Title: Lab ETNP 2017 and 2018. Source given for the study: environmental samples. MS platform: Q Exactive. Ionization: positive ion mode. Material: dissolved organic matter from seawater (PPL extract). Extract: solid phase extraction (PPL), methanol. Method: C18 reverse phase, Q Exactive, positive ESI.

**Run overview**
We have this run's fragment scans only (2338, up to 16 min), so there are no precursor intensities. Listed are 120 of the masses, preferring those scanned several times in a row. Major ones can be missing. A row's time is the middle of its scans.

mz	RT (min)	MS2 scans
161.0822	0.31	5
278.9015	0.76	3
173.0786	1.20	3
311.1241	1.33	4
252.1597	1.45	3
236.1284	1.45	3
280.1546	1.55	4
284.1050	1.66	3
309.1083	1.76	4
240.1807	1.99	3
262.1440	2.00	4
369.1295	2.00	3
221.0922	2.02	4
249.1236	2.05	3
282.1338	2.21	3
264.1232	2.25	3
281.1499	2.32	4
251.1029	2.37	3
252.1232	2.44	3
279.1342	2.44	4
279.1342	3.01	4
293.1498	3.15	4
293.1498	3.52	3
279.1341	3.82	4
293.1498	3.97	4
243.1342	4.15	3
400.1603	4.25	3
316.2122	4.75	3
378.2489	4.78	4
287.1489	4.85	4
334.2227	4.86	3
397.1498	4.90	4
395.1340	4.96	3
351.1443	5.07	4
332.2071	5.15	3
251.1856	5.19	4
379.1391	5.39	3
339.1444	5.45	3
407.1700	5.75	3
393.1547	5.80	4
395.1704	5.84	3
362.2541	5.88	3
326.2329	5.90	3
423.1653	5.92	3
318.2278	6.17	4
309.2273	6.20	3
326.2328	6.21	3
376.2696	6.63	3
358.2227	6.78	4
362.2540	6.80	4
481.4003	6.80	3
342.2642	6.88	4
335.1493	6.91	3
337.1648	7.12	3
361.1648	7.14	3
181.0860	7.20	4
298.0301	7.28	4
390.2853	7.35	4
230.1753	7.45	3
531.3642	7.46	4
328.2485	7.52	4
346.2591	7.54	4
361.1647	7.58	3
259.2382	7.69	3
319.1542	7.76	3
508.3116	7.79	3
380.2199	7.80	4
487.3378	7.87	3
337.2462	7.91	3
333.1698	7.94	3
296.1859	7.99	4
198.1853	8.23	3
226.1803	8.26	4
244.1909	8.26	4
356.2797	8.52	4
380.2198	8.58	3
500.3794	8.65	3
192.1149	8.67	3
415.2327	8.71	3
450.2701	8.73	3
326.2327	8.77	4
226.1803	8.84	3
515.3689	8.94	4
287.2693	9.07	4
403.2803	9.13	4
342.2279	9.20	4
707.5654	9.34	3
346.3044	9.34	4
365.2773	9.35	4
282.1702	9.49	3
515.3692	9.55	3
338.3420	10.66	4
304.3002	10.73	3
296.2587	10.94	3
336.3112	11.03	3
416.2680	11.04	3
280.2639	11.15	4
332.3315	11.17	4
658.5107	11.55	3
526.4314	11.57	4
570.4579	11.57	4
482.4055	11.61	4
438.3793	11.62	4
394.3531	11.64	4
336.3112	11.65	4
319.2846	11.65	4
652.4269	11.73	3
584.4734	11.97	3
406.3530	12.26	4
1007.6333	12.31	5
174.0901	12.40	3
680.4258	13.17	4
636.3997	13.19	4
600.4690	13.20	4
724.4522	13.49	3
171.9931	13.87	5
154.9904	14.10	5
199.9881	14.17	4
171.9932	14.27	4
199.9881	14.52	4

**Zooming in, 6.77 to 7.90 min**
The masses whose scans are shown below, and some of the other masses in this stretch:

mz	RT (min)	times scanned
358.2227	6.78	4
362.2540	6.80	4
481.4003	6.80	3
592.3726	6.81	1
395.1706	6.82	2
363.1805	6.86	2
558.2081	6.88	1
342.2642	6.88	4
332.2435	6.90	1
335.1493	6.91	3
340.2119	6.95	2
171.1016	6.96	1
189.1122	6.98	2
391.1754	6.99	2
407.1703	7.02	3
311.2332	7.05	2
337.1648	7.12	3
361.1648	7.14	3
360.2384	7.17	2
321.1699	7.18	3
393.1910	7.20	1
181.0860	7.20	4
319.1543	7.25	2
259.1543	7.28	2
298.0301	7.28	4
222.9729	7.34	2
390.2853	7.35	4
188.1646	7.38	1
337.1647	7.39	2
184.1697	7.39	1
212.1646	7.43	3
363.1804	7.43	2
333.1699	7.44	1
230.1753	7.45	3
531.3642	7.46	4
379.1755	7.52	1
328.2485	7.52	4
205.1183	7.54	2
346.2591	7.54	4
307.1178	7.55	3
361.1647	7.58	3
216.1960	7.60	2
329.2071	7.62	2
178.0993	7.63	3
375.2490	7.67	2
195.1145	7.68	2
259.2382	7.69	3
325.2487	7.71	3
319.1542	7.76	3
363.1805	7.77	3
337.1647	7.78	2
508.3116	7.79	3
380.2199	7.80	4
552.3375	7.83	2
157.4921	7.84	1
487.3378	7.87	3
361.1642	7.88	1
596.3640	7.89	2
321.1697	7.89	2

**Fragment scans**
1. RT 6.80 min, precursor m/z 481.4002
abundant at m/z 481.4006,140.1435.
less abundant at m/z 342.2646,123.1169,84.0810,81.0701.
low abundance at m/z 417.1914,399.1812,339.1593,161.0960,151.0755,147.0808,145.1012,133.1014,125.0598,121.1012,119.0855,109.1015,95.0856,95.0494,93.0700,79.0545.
Likely Bis(2,2,6,6-tetramethyl-4-piperidyl)sebacate, CC1(C)CC(OC(=O)CCCCCCCCC(=O)OC2CC(C)(C)NC(C)(C)C2)CC(C)(C)N1 (C28H52N2O4, [M+H]+).
Possible structures for C28H52N2O4 [M+H]+ (probability): 78% Bis(2,2,6,6-tetramethyl-4-piperidyl)sebacate, CC1(C)CC(OC(=O)CCCCCCCCC(=O)OC2CC(C)(C)NC(C)(C)C2)CC(C)(C)N1; 22% not listed
Assigned peaks: 81.0701 C6H9+; 84.0810 C5H10N+ tetrahydropyridinium (piperidine type); 123.1169 C9H15+; 140.1435 C9H18N+ (*C1CC(C)(C)NC(C)(C)C1); 342.2646 C19H36NO4+ (*OC(=O)CCCCCCCCC(=O)OC1CC(C)(C)NC(C)(C)C1); 481.4006 C28H53N2O4+ (precursor)

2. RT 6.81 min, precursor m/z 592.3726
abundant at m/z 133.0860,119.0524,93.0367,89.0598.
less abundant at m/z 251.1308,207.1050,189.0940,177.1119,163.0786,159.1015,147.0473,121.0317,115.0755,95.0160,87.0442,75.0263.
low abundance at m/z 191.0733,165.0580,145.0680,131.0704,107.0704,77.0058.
Low-mass fragments fit 159.1015 C8H15O3+, 133.0860 C6H13O3+, 115.0755 C6H11O2+, 89.0598 C4H9O2+, 87.0442 C4H7O2+. No confident formula. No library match.

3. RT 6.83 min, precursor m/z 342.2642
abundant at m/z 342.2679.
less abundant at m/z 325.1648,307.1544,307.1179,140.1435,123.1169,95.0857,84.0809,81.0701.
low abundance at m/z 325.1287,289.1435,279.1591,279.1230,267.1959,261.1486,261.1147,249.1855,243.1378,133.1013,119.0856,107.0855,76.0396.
Low-mass fragments fit 140.1435 C9H18N+, 133.1013 C10H13+, 123.1169 C9H15+, 119.0856 C9H11+, 107.0855 C8H11+, 95.0857 C7H11+, 84.0809 C5H10N+, 81.0701 C6H9+, 76.0396 C2H6NO2+. Formula candidates: C19H36NO4+, score 0.45. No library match.

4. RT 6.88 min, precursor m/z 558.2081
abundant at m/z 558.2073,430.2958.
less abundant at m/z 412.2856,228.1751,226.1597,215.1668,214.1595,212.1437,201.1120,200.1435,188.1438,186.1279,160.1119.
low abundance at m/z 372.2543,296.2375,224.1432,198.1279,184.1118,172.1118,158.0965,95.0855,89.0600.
Low-mass fragments fit 160.1119 C11H14N+, 89.0600 C4H9O2+. No confident formula. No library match.

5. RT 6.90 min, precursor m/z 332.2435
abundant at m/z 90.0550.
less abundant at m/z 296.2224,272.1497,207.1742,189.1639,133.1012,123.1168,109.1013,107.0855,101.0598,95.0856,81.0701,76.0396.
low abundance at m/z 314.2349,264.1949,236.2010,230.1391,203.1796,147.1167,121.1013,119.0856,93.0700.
Likely formula C17H33NO5 ([M+H]+, ion C17H34NO5+). Class: Carboxylic acids and derivatives.
Assigned peaks: 76.0396 C2H6NO2+; 81.0701 C6H9+; 90.0550 C3H8NO2+; 95.0856 C7H11+; 101.0598 C5H9O2+; 107.0855 C8H11+; 109.1013 C8H13+; 123.1168 C9H15+; 133.1012 C10H13+; 189.1639 C14H21+; 207.1742 C14H23O+; 296.2224 C17H30NO3+

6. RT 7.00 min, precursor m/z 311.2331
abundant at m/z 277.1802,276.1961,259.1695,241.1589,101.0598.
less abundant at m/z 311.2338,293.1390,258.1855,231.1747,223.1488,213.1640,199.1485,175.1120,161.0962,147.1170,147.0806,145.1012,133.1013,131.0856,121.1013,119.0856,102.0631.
Tentative composition C17H31N2O3+. This ion alone may not settle the call.
Assigned peaks: 101.0598 C5H9O2+; 119.0856 C9H11+; 121.1013 C9H13+; 131.0856 C10H11+; 133.1013 C10H13+; 145.1012 C11H13+; 147.0806 C10H11O+; 147.1170 C11H15+; 161.0962 C11H13O+; 199.1485 C15H19+; 213.1640 C16H21+; 231.1747 C16H23O+; 258.1855 C17H24NO+; 276.1961 C17H26NO2+; 311.2338 C17H31N2O3+ (precursor)

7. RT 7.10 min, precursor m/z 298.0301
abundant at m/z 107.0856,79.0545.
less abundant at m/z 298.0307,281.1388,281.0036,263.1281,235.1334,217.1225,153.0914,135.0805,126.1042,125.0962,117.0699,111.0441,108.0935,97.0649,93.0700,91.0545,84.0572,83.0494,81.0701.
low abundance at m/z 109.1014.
Neutral losses: NH3 to 281.0036. Formula candidates: C13H13ClNO3S+, score 0.53. If C13H13ClNO3S+: assigned product ions: 281.0036 C13H10ClO3S+, 135.0805 C9H11O+, 117.0699 C9H9+, 111.0441 C6H7O2+, 107.0856 C8H11+, 97.0649 C6H9O+, 93.0700 C7H9+, 91.0545 C7H7+, 83.0494 C5H7O+, 81.0701 C6H9+, 79.0545 C6H7+. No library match.

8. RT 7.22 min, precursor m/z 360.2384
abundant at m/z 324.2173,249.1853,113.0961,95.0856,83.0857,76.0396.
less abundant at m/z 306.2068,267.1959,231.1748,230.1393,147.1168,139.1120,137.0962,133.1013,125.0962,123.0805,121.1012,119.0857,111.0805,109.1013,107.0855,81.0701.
Likely formula C18H33NO6 ([M+H]+, ion C18H34NO6+).
Assigned peaks: 76.0396 C2H6NO2+; 81.0701 C6H9+; 83.0857 C6H11+; 95.0856 C7H11+; 107.0855 C8H11+; 109.1013 C8H13+; 111.0805 C7H11O+; 113.0961 C7H13O+; 119.0857 C9H11+; 121.1012 C9H13+; 123.0805 C8H11O+; 125.0962 C8H13O+; 133.1013 C10H13+; 137.0962 C9H13O+; 139.1120 C9H15O+; 147.1168 C11H15+; 230.1393 C11H20NO4+; 231.1748 C16H23O+; 249.1853 C16H25O2+; 267.1959 C16H27O3+; 306.2068 C18H28NO3+; 324.2173 C18H30NO4+

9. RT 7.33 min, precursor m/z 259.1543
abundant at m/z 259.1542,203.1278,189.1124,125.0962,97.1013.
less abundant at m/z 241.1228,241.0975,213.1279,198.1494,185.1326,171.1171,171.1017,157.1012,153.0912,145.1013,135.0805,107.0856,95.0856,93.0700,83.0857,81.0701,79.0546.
The ion is C13H23O5+.
Assigned peaks: 79.0546 C6H7+; 81.0701 C6H9+; 83.0857 C6H11+; 93.0700 C7H9+; 95.0856 C7H11+; 97.1013 C7H13+; 107.0856 C8H11+; 125.0962 C8H13O+; 135.0805 C9H11O+; 145.1013 C11H13+; 153.0912 C9H13O2+; 157.1012 C12H13+; 171.1017 C9H15O3+; 189.1124 C9H17O4+; 203.1278 C10H19O4+; 259.1542 C13H23O5+ (precursor)

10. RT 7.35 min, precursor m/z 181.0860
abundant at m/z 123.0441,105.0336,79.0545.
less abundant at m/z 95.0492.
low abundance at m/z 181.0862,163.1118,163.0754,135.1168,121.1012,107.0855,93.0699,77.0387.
Likely formula C10H12O3 ([M+H]+, ion C10H13O3+).
Possible structures for C10H12O3 [M+H]+ (probability): 28% 2-hydroxypropyl benzoate, CC(O)COC(=O)c1ccccc1; 16% 1-hydroxypropan-2-yl benzoate, CC(CO)OC(=O)c1ccccc1; 5% 3-hydroxypropyl benzoate, O=C(OCCCO)c1ccccc1; 51% not listed
Assigned peaks: 79.0545 C6H7+; 95.0492 C6H7O+; 105.0336 C7H5O+; 123.0441 C7H7O2+; 181.0862 C10H13O3+ (precursor)

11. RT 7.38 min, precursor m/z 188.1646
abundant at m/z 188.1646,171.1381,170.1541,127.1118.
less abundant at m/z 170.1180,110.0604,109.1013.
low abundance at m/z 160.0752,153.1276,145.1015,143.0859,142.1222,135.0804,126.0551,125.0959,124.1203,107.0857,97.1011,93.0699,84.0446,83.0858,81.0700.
The ion is C10H22NO2+.
Assigned peaks: 83.0858 C6H11+; 109.1013 C8H13+; 125.0959 C8H13O+; 127.1118 C8H15O+; 170.1541 C10H20NO+; 171.1381 C10H19O2+; 188.1646 C10H22NO2+ (precursor)

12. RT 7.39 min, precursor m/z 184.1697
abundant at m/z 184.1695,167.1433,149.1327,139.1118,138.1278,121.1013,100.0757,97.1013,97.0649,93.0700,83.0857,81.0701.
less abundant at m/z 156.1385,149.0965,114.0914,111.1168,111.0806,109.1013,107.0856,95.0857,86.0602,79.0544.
The ion is C11H22NO+.
Assigned peaks: 79.0544 C6H7+; 81.0701 C6H9+; 83.0857 C6H11+; 86.0602 C4H8NO+; 93.0700 C7H9+; 95.0857 C7H11+; 97.0649 C6H9O+; 97.1013 C7H13+; 100.0757 C5H10NO+; 107.0856 C8H11+; 109.1013 C8H13+; 111.0806 C7H11O+; 111.1168 C8H15+; 114.0914 C6H12NO+; 121.1013 C9H13+; 138.1278 C9H16N+; 139.1118 C9H15O+; 149.1327 C11H17+; 156.1385 C9H18NO+; 167.1433 C11H19O+; 184.1695 C11H22NO+ (precursor)

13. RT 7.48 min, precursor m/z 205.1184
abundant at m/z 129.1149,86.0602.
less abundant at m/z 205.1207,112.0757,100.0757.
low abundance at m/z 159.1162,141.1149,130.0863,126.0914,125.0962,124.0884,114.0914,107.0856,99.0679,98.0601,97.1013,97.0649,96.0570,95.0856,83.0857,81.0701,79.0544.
Likely formula C8H16N2O4 ([M+H]+, ion C8H17N2O4+).
Possible structures for C8H16N2O4 [M+H]+ (probability): 18% (8-amino-8-oxooctyl) nitrate, NC(=O)CCCCCCCO[N+](=O)[O-]; 82% not listed
Assigned peaks: 86.0602 C4H8NO+; 97.1013 C7H13+; 100.0757 C5H10NO+; 112.0757 C6H10NO+; 114.0914 C6H12NO+; 205.1207 C8H17N2O4+ (precursor)

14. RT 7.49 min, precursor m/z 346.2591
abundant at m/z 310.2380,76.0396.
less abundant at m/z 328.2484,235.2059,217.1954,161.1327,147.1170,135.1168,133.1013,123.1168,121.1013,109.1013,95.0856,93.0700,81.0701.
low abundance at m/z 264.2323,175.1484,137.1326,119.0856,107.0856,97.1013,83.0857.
Likely formula C18H35NO5 ([M+H]+, ion C18H36NO5+).
Assigned peaks: 76.0396 C2H6NO2+; 81.0701 C6H9+; 93.0700 C7H9+; 95.0856 C7H11+; 97.1013 C7H13+; 107.0856 C8H11+; 109.1013 C8H13+; 119.0856 C9H11+; 121.1013 C9H13+; 123.1168 C9H15+; 133.1013 C10H13+; 135.1168 C10H15+; 137.1326 C10H17+; 147.1170 C11H15+; 161.1327 C12H17+; 217.1954 C16H25+; 235.2059 C16H27O+; 264.2323 C17H30NO+; 310.2380 C18H32NO3+; 328.2484 C18H34NO4+

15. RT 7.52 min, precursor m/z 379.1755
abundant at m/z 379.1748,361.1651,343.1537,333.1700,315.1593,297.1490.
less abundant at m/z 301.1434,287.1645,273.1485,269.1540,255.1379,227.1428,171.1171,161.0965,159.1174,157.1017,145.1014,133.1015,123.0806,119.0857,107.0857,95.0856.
Likely formula C20H26O7 ([M+H]+, ion C20H27O7+).
Assigned peaks: 95.0856 C7H11+; 107.0857 C8H11+; 119.0857 C9H11+; 123.0806 C8H11O+; 133.1015 C10H13+; 145.1014 C11H13+; 157.1017 C12H13+; 159.1174 C12H15+; 161.0965 C11H13O+; 171.1171 C13H15+; 227.1428 C16H19O+; 255.1379 C17H19O2+; 269.1540 C18H21O2+; 273.1485 C17H21O3+; 287.1645 C18H23O3+; 297.1490 C19H21O3+; 301.1434 C18H21O4+; 315.1593 C19H23O4+; 333.1700 C19H25O5+; 343.1537 C20H23O5+; 361.1651 C20H25O6+; 379.1748 C20H27O7+ (precursor)

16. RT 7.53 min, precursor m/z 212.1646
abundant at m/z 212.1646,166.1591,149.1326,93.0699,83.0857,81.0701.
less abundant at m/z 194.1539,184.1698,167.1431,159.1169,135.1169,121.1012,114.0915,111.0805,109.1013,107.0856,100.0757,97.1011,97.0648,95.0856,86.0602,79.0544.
The ion is C12H22NO2+.
Assigned peaks: 79.0544 C6H7+; 81.0701 C6H9+; 83.0857 C6H11+; 86.0602 C4H8NO+; 93.0699 C7H9+; 95.0856 C7H11+; 97.0648 C6H9O+; 97.1011 C7H13+; 100.0757 C5H10NO+; 107.0856 C8H11+; 109.1013 C8H13+; 111.0805 C7H11O+; 114.0915 C6H12NO+; 121.1012 C9H13+; 135.1169 C10H15+; 149.1326 C11H17+; 159.1169 C12H15+; 166.1591 C11H20N+; 167.1431 C11H19O+; 184.1698 C11H22NO+; 194.1539 C12H20NO+; 212.1646 C12H22NO2+ (precursor)

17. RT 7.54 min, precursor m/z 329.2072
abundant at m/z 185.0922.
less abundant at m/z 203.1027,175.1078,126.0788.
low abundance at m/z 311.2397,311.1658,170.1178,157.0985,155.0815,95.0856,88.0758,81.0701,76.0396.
Ion C16H29N2O5+; neutral C16H28N2O5, RDBE 4; structure open.
Assigned peaks: 175.1078 C7H15N2O3+; 185.0922 C8H13N2O3+; 203.1027 C8H15N2O4+

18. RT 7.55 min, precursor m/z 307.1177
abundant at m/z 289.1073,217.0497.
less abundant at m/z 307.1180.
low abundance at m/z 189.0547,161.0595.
Likely formula C16H18O6 ([M+H]+, ion C16H19O6+).
Assigned peaks: 217.0497 C12H9O4+; 289.1073 C16H17O5+; 307.1180 C16H19O6+ (precursor)

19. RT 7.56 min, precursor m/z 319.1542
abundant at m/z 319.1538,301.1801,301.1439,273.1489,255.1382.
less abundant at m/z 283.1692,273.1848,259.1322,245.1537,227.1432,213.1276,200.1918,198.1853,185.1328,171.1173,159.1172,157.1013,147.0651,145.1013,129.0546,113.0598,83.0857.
The ion is C18H23O5+.
Assigned peaks: 83.0857 C6H11+; 113.0598 C6H9O2+; 129.0546 C6H9O3+; 145.1013 C11H13+; 147.0651 C6H11O4+; 157.1013 C12H13+; 159.1172 C12H15+; 171.1173 C13H15+; 185.1328 C14H17+; 213.1276 C15H17O+; 227.1432 C16H19O+; 245.1537 C16H21O2+; 255.1382 C17H19O2+; 259.1322 C16H19O3+; 273.1489 C17H21O3+; 301.1439 C18H21O4+; 319.1538 C18H23O5+ (precursor)

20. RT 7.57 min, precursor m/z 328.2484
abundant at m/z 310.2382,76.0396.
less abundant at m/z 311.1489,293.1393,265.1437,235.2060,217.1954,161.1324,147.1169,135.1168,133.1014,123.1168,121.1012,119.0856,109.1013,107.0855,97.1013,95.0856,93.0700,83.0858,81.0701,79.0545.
Appears at about the same time as scan 14, and the two masses fit one molecule, C18H35NO5, as [M+H]+ there and [M+H-H2O]+ here. So this ion is probably C18H34NO4+.
Assigned peaks: 76.0396 C2H6NO2+; 79.0545 C6H7+; 81.0701 C6H9+; 83.0858 C6H11+; 93.0700 C7H9+; 95.0856 C7H11+; 97.1013 C7H13+; 107.0855 C8H11+; 109.1013 C8H13+; 119.0856 C9H11+; 121.1012 C9H13+; 123.1168 C9H15+; 133.1014 C10H13+; 135.1168 C10H15+; 147.1169 C11H15+; 161.1324 C12H17+; 217.1954 C16H25+; 235.2060 C16H27O+; 310.2382 C18H32NO3+

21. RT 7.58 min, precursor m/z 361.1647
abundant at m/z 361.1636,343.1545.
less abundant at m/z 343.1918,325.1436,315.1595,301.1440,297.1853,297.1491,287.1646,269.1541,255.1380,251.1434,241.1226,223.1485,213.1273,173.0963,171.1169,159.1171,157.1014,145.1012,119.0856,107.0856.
The ion is C20H25O6+.
Assigned peaks: 107.0856 C8H11+; 119.0856 C9H11+; 145.1012 C11H13+; 157.1014 C12H13+; 159.1171 C12H15+; 171.1169 C13H15+; 173.0963 C12H13O+; 213.1273 C15H17O+; 223.1485 C17H19+; 241.1226 C16H17O2+; 251.1434 C18H19O+; 255.1380 C17H19O2+; 269.1541 C18H21O2+; 287.1646 C18H23O3+; 297.1491 C19H21O3+; 301.1440 C18H21O4+; 315.1595 C19H23O4+; 325.1436 C20H21O4+; 343.1545 C20H23O5+; 361.1636 C20H25O6+ (precursor)

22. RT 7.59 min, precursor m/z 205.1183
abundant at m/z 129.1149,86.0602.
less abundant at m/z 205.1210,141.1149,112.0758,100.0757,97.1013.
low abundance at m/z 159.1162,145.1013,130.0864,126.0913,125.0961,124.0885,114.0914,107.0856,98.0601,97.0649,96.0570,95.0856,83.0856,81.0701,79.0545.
Likely formula C8H16N2O4 ([M+H]+, ion C8H17N2O4+).
Possible structures for C8H16N2O4 [M+H]+ (probability): 18% (8-amino-8-oxooctyl) nitrate, NC(=O)CCCCCCCO[N+](=O)[O-]; 82% not listed
Assigned peaks: 86.0602 C4H8NO+; 97.1013 C7H13+; 100.0757 C5H10NO+; 112.0758 C6H10NO+

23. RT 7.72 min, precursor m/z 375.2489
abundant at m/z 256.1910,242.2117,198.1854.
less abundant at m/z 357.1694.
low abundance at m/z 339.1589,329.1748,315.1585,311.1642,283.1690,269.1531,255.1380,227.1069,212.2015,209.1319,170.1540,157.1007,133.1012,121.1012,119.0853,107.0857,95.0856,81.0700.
The ion is C18H35N2O6+.
Assigned peaks: 198.1854 C12H24NO+; 242.2117 C14H28NO2+; 256.1910 C14H26NO3+

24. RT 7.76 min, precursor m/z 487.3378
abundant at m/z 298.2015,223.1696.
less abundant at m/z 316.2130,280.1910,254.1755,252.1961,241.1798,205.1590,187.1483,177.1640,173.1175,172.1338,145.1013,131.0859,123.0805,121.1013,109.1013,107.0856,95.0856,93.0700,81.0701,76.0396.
Likely formula C25H43NO7 ([M+NH4]+, ion C25H47N2O7+).
Assigned peaks: 76.0396 C2H6NO2+; 81.0701 C6H9+; 93.0700 C7H9+; 95.0856 C7H11+; 107.0856 C8H11+; 109.1013 C8H13+; 121.1013 C9H13+; 123.0805 C8H11O+; 131.0859 C10H11+; 145.1013 C11H13+; 172.1338 C9H18NO2+; 173.1175 C9H17O3+; 177.1640 C13H21+; 187.1483 C14H19+; 205.1590 C14H21O+; 223.1696 C14H23O2+; 241.1798 C14H25O3+; 252.1961 C15H26NO2+; 254.1755 C14H24NO3+; 280.1910 C16H26NO3+; 298.2015 C16H28NO4+; 316.2130 C16H30NO5+

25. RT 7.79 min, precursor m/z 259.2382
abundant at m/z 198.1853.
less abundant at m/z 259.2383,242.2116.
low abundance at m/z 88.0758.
Likely formula C14H30N2O2 ([M+H]+, ion C14H31N2O2+).
Possible structures for C14H30N2O2 [M+H]+ (probability): 15% N-[2-(2-hydroxyethylamino)ethyl]decanamide, CCCCCCCCCC(=O)NCCNCCO; 85% not listed
Assigned peaks: 198.1853 C12H24NO+; 242.2116 C14H28NO2+; 259.2383 C14H31N2O2+ (precursor)

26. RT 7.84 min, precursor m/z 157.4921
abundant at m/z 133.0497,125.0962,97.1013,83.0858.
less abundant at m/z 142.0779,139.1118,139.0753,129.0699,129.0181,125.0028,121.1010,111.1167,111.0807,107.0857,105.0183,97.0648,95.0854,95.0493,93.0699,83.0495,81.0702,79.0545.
No confident formula. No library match.

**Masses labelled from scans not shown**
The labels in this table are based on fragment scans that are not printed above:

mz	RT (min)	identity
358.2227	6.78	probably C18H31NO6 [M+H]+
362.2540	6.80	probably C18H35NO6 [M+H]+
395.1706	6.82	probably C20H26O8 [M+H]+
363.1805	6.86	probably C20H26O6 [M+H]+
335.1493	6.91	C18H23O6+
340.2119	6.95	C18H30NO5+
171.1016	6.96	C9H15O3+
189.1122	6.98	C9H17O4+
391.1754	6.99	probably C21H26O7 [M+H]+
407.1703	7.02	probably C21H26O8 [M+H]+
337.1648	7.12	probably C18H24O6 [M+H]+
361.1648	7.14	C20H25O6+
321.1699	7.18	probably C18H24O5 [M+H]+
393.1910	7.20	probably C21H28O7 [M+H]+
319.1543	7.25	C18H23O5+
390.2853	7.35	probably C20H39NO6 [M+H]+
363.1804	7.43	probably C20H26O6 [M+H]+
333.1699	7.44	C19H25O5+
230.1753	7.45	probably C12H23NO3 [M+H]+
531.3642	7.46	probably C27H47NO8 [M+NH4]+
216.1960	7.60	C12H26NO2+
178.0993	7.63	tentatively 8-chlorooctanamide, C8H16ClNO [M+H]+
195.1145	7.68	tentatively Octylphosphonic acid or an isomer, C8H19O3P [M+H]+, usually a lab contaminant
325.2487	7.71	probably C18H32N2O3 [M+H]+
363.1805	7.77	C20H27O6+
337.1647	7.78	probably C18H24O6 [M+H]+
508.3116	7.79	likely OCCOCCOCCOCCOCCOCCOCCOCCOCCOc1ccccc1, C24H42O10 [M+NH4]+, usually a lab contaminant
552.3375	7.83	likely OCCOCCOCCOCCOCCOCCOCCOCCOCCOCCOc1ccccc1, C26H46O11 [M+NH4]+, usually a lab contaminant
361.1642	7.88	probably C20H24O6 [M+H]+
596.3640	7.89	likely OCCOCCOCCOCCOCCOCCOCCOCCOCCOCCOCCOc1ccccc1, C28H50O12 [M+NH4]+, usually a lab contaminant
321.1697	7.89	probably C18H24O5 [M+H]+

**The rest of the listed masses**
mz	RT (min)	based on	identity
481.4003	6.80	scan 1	likely Bis(2,2,6,6-tetramethyl-4-piperidyl)sebacate, C28H52N2O4 [M+H]+, usually a lab contaminant
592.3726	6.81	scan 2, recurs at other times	unknown (perhaps background, or a peak's tail)
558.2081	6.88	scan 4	unknown
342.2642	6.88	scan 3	unknown
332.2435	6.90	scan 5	probably C17H33NO5 [M+H]+
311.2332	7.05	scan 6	tentatively C17H31N2O3+
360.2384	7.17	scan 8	probably C18H33NO6 [M+H]+
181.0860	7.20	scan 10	probably C10H12O3 [M+H]+
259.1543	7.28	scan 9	C13H23O5+
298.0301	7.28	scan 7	unknown
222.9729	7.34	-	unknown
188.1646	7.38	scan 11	C10H22NO2+
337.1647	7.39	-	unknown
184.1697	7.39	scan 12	C11H22NO+
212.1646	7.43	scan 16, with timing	probably [M+H-H2O]+ of the molecule that gives 230.1753 (C12H23NO3)
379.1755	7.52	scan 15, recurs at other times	probably C20H26O7 [M+H]+ (perhaps background, or a peak's tail)
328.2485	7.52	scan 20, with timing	probably [M+H-H2O]+ of the molecule that gives 346.2591 (C18H35NO5)
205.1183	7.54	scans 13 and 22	probably C8H16N2O4 [M+H]+
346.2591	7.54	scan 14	probably C18H35NO5 [M+H]+
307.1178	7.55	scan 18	probably C16H18O6 [M+H]+
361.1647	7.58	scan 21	C20H25O6+
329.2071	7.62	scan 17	C16H29N2O5+
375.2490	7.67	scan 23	C18H35N2O6+
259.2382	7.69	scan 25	probably C14H30N2O2 [M+H]+
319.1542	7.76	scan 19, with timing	probably [M+H-H2O]+ of the molecule that gives 337.1647 (C18H24O6)
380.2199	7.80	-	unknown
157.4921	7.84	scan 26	unknown
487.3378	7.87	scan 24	probably C25H43NO7 [M+NH4]+

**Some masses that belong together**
- At 7.45 min, 2 masses probably come from one molecule, C12H23NO3: 230.1753 [M+H]+ and 212.1646 [M+H-H2O]+.
- At 7.54 min, 2 masses probably come from one molecule, C18H35NO5: 346.2591 [M+H]+ and 328.2485 [M+H-H2O]+.
- At 7.78 min, 2 masses probably come from one molecule, C18H24O6: 337.1647 [M+H]+ and 319.1542 [M+H-H2O]+.